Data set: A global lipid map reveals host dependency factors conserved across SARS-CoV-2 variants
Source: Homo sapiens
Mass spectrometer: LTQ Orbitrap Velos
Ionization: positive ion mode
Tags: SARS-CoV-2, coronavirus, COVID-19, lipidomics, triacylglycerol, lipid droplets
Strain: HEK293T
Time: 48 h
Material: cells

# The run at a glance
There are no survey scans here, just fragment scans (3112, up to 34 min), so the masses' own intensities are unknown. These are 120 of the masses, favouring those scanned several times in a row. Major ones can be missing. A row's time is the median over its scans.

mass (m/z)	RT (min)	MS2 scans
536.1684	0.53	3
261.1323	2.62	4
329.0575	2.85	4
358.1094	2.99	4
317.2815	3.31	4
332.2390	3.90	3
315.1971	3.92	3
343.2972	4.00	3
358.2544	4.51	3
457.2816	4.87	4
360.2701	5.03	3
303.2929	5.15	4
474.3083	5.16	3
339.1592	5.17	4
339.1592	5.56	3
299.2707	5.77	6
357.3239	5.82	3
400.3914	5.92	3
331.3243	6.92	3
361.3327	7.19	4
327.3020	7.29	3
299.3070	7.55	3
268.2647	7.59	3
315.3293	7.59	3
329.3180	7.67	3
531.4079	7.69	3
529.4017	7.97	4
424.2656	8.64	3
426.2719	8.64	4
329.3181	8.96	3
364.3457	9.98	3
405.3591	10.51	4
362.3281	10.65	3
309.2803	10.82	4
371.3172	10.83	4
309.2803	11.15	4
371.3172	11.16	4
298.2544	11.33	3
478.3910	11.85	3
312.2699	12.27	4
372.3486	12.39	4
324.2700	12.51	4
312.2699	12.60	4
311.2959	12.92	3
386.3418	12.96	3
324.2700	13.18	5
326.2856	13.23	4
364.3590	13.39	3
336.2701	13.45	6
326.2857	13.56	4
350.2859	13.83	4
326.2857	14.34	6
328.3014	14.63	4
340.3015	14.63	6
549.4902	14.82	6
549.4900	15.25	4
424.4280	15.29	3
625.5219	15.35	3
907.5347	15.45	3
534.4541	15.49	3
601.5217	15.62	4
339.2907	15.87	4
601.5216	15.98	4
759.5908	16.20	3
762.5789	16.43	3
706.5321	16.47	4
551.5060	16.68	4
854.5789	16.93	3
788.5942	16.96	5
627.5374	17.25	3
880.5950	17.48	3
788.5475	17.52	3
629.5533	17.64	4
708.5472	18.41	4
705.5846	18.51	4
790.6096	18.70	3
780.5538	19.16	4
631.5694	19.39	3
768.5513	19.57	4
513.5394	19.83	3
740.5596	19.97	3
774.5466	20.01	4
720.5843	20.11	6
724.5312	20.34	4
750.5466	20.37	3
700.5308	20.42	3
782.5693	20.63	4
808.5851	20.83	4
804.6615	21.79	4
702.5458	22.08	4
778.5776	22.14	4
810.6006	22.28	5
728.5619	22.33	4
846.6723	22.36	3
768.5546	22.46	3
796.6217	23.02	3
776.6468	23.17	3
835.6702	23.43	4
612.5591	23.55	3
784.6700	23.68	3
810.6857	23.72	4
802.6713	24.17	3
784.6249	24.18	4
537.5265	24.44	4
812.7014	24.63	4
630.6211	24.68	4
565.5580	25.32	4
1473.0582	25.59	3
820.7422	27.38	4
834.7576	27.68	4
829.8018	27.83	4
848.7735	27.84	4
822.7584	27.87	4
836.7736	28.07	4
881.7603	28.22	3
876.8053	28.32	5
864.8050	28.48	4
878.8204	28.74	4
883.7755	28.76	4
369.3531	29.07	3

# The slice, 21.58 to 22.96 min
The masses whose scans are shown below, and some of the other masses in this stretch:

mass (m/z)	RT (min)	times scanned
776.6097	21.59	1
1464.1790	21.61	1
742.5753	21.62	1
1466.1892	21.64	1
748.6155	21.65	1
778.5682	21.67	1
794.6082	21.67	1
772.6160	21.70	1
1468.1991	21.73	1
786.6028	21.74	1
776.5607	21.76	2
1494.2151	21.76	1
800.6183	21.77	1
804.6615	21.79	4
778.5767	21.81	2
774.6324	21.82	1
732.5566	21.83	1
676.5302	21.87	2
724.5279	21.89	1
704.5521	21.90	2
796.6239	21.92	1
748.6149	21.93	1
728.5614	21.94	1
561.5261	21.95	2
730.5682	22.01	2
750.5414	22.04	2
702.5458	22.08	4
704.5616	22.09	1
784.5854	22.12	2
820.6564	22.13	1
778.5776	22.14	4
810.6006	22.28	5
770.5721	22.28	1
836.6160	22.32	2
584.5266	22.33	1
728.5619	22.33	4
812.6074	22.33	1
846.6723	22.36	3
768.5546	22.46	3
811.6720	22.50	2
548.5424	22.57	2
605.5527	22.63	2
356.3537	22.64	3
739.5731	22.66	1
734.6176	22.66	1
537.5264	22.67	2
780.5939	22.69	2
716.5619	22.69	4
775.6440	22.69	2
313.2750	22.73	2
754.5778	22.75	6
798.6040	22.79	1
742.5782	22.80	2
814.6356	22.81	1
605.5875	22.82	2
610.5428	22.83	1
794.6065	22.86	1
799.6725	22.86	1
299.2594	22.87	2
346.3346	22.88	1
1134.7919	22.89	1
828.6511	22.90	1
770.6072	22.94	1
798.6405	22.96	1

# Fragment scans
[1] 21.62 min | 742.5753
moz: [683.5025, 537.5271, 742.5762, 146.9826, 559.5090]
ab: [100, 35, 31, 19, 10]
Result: Likely formula C40H82NO7P ([M+Na]+, ion C40H82NNaO7P+). Estimated probability 0.95.
Fragment ions:
  146.9826: C2H5NaO4P+
  537.5271: C35H69O3+
  683.5025: C37H73NaO7P+
  742.5762: C40H82NNaO7P+ (precursor)

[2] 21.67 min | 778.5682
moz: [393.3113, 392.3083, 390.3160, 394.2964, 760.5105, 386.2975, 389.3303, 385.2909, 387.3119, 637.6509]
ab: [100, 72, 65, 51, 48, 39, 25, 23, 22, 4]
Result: Ion formula probably C45H79NO7P+. The selected precursor is its M+2 isotope peak. Estimated probability 0.62.

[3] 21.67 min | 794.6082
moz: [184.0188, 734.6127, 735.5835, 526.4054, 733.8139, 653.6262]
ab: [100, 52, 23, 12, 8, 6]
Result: Ion formula probably C46H85NO7P+. Some main peaks are unassigned, so the spectrum may be mixed.

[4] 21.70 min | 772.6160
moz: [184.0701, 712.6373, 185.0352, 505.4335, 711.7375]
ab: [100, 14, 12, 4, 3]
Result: Ion formula probably C44H85NO7P+. The selected precursor is its M+2 isotope peak.

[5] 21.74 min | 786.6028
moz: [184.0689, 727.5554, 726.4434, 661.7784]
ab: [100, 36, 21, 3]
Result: The ion is C44H85NO8P+.

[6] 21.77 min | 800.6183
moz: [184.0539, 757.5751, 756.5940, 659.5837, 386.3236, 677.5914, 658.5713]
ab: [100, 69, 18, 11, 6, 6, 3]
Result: A weak lead: PE 40:2, C45H86NO8P, [M+H]+. Estimated probability 0.51.
Fragment ions:
  756.5940: C43H83NO7P+
  757.5751: C43H82O8P+

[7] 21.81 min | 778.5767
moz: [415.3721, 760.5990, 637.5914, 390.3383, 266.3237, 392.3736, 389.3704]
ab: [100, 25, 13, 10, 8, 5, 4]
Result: Ion formula probably C45H81NO7P+.
Fragment ions:
  390.3383: C25H44NO2+

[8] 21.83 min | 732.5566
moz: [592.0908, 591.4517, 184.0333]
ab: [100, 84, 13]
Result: Ion formula probably C40H79NO8P+. This scan alone may not settle the call. Some main peaks are unassigned, so the spectrum may be mixed.

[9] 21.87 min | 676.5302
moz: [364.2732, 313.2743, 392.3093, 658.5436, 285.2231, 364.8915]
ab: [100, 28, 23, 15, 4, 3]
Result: Ion formula probably C37H75NO7P+. This scan alone may not settle the call.

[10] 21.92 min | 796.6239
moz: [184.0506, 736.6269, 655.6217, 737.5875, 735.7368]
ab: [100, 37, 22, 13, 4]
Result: Ion formula probably C46H87NO7P+. This scan alone may not settle the call. Estimated probability 0.82.
Fragment ions:
  737.5875: C44H82O6P+

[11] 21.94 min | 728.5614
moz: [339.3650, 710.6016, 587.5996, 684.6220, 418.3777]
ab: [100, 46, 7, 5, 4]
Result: A weak lead: PE 36:1, C41H80NO8P, [M+H-H2O]+. Estimated probability 0.59.
Fragment ions:
  339.3650: C23H47O+

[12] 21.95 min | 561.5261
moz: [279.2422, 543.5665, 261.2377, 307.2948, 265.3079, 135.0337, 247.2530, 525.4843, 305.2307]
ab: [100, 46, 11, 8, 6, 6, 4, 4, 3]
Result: Ion formula probably C37H69O3+. This scan alone may not settle the call. Some main peaks are unassigned, so the spectrum may be mixed.

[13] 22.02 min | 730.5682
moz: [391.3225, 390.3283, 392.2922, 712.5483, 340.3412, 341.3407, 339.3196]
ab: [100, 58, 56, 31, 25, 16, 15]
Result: Ion formula probably C41H79NO7P+. The selected precursor is its M+2 isotope peak. Estimated probability 0.58.

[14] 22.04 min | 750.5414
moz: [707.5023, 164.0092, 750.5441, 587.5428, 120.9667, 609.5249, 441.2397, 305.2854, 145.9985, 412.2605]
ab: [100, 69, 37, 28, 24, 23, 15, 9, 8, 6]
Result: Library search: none. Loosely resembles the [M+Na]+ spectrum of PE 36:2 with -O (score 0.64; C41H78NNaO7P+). Tentative formulas, best first: C41H78NNaO7P+ 0.09.

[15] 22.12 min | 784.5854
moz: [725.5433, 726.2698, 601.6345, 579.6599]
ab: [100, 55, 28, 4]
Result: Ion formula probably C42H84NNaO8P+. This scan alone may not settle the call.

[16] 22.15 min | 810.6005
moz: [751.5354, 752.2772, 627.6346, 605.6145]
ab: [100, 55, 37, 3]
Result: Ion formula probably C44H86NNaO8P+. Some main peaks are unassigned, so the spectrum may be mixed.

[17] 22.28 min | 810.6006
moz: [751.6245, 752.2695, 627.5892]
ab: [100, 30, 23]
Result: Ion formula probably C44H86NNaO8P+. This scan alone may not settle the call.

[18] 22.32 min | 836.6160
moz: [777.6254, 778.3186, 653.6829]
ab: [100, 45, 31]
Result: Ion formula probably C46H88NNaO8P+. This scan alone may not settle the call.

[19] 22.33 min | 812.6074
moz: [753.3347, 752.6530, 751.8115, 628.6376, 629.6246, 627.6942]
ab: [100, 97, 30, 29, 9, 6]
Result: Ion formula probably C44H86NNaO8P+. The selected precursor is its M+2 isotope peak.

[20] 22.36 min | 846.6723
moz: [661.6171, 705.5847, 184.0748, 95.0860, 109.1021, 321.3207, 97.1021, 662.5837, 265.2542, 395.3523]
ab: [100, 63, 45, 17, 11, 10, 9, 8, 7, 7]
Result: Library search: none. No confident formula. Low-mass fragments fit 109.1021 C8H13+, 97.1021 C7H13+, 95.0860 C7H11+.

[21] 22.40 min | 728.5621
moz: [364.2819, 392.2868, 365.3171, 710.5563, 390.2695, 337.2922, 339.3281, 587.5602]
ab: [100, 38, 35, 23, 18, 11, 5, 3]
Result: The ion is C41H79NO7P+. This scan alone may not settle the call.

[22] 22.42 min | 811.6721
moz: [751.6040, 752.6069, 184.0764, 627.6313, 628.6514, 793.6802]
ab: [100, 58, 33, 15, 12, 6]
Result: A weak lead: SM 42:3;O2, C47H91N2O6P, [M+H]+. This scan alone may not settle the call. Estimated probability 0.69.
Fragment ions:
  184.0764: C12H10NO+
  751.6040: C45H84O6P+

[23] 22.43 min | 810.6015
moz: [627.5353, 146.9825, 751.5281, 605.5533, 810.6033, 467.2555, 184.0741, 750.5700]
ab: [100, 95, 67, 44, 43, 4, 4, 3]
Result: Probably PC 36:1, C44H86NO8P, as [M+Na]+. This scan alone may not settle the call. Estimated probability 0.76.
Fragment ions:
  146.9825: C2H5NaO4P+
  751.5281: C41H77NaO8P+
  810.6033: C44H86NNaO8P+ (precursor)

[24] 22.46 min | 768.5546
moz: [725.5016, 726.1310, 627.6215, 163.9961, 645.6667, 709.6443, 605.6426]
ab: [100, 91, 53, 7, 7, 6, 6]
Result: The ion is C41H80NNaO8P+. This scan alone may not settle the call. Some main peaks are unassigned, so the spectrum may be mixed.

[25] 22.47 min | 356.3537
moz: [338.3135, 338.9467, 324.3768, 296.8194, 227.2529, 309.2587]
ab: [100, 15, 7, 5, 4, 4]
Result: The ion is C22H46NO2+. Some main peaks are unassigned, so the spectrum may be mixed.

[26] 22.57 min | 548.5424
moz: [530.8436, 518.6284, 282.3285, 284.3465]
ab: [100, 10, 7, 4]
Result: The ion is C36H70NO2+. This scan alone may not settle the call. Some main peaks are unassigned, so the spectrum may be mixed.

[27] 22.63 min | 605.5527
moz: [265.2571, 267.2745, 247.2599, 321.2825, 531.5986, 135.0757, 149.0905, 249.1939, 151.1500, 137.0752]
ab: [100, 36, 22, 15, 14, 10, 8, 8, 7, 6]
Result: Ion formula probably C39H73O4+. This scan alone may not settle the call. Some main peaks are unassigned, so the spectrum may be mixed.

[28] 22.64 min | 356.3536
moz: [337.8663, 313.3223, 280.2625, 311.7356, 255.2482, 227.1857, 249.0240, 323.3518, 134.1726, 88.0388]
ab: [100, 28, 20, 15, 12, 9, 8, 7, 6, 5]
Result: The ion is C22H46NO2+. Some main peaks are unassigned, so the spectrum may be mixed.

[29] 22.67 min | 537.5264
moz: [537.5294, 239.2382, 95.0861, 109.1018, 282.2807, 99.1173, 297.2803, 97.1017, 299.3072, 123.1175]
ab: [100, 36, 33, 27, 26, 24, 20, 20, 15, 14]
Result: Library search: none. Tentative formulas, best first: C35H69O3+ 0.58. If right, neutral C35H68O3, [M+H]+. Assuming C35H69O3+: assigned ions: 297.2803 C19H37O2+, 239.2382 C16H31O+, 123.1175 C9H15+, 109.1018 C8H13+, 99.1173 C7H15+, 97.1017 C7H13+, 95.0861 C7H11+.

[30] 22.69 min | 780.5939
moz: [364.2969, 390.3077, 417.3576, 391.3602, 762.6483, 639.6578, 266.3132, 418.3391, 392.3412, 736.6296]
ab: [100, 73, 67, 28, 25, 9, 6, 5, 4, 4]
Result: Ion formula probably C45H83NO7P+. This scan alone may not settle the call.

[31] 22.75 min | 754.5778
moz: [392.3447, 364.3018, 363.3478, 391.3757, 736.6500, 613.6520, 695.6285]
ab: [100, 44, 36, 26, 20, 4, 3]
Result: The ion is C43H81NO7P+. This scan alone may not settle the call. Estimated probability 0.98.
Fragment ions:
  364.3018: C26H38N+

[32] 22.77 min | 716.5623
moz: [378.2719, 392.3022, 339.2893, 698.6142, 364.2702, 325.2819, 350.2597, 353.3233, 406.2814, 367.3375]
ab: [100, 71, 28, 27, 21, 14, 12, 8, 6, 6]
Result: The ion is C40H79NO7P+. This scan alone may not settle the call.

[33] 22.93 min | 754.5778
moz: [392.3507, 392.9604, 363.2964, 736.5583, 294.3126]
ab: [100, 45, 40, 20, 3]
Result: The ion is C43H81NO7P+. This scan alone may not settle the call.

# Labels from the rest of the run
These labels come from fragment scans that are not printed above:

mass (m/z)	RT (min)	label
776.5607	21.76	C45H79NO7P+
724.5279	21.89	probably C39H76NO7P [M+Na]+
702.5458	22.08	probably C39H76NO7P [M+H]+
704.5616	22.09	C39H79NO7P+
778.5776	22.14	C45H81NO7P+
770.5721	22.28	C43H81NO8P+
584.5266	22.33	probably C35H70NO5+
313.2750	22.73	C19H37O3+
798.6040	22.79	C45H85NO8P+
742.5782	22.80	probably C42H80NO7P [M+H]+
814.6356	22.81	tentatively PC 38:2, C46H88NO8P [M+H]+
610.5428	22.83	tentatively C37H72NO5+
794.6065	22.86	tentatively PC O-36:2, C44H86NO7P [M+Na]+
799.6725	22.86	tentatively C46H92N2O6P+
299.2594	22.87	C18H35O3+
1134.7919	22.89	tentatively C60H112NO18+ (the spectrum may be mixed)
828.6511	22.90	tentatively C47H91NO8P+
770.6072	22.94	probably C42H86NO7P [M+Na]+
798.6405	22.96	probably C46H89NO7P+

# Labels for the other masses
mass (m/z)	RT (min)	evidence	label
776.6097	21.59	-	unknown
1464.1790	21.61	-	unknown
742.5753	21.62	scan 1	probably C40H82NO7P [M+Na]+
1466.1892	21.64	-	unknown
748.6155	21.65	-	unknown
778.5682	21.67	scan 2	perhaps an isotope peak of C45H79NO7P+
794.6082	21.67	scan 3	tentatively C46H85NO7P+ (the spectrum may be mixed)
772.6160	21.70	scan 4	perhaps an isotope peak of C44H85NO7P+
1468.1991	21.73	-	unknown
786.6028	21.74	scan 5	probably C44H85NO8P+
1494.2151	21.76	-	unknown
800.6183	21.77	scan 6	tentatively PE 40:2, C45H86NO8P [M+H]+
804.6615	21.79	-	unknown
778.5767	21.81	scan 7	tentatively C45H81NO7P+
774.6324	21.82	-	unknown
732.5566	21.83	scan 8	tentatively C40H79NO8P+ (the spectrum may be mixed)
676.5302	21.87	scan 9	tentatively C37H75NO7P+
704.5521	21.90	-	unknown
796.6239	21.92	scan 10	tentatively C46H87NO7P+
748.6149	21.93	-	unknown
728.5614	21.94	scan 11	tentatively PE 36:1, C41H80NO8P [M+H-H2O]+
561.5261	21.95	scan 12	tentatively C37H69O3+ (the spectrum may be mixed)
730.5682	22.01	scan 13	perhaps an isotope peak of C41H79NO7P+
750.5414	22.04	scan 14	unknown
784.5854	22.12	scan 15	tentatively C42H84NNaO8P+
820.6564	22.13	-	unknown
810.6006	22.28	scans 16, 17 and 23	likely PC 36:1, C44H86NO8P [M+Na]+
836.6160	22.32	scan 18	tentatively C46H88NNaO8P+
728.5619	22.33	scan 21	probably C41H79NO7P+
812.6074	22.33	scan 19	perhaps an isotope peak of C44H86NNaO8P+
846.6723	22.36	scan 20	unknown
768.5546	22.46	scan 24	probably C41H80NNaO8P+ (the spectrum may be mixed)
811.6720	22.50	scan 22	tentatively SM 42:3;O2, C47H91N2O6P [M+H]+
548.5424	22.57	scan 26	probably C36H70NO2+ (the spectrum may be mixed)
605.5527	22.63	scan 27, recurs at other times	tentatively C39H73O4+ (the spectrum may be mixed) (perhaps background, or a peak's tail)
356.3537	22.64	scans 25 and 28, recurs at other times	probably C22H46NO2+ (the spectrum may be mixed) (perhaps background, or a peak's tail)
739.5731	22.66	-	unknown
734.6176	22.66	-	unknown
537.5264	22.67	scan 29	unknown
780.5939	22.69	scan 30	tentatively C45H83NO7P+
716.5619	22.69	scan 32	probably C40H79NO7P+
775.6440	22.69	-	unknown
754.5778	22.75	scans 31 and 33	probably C43H81NO7P+
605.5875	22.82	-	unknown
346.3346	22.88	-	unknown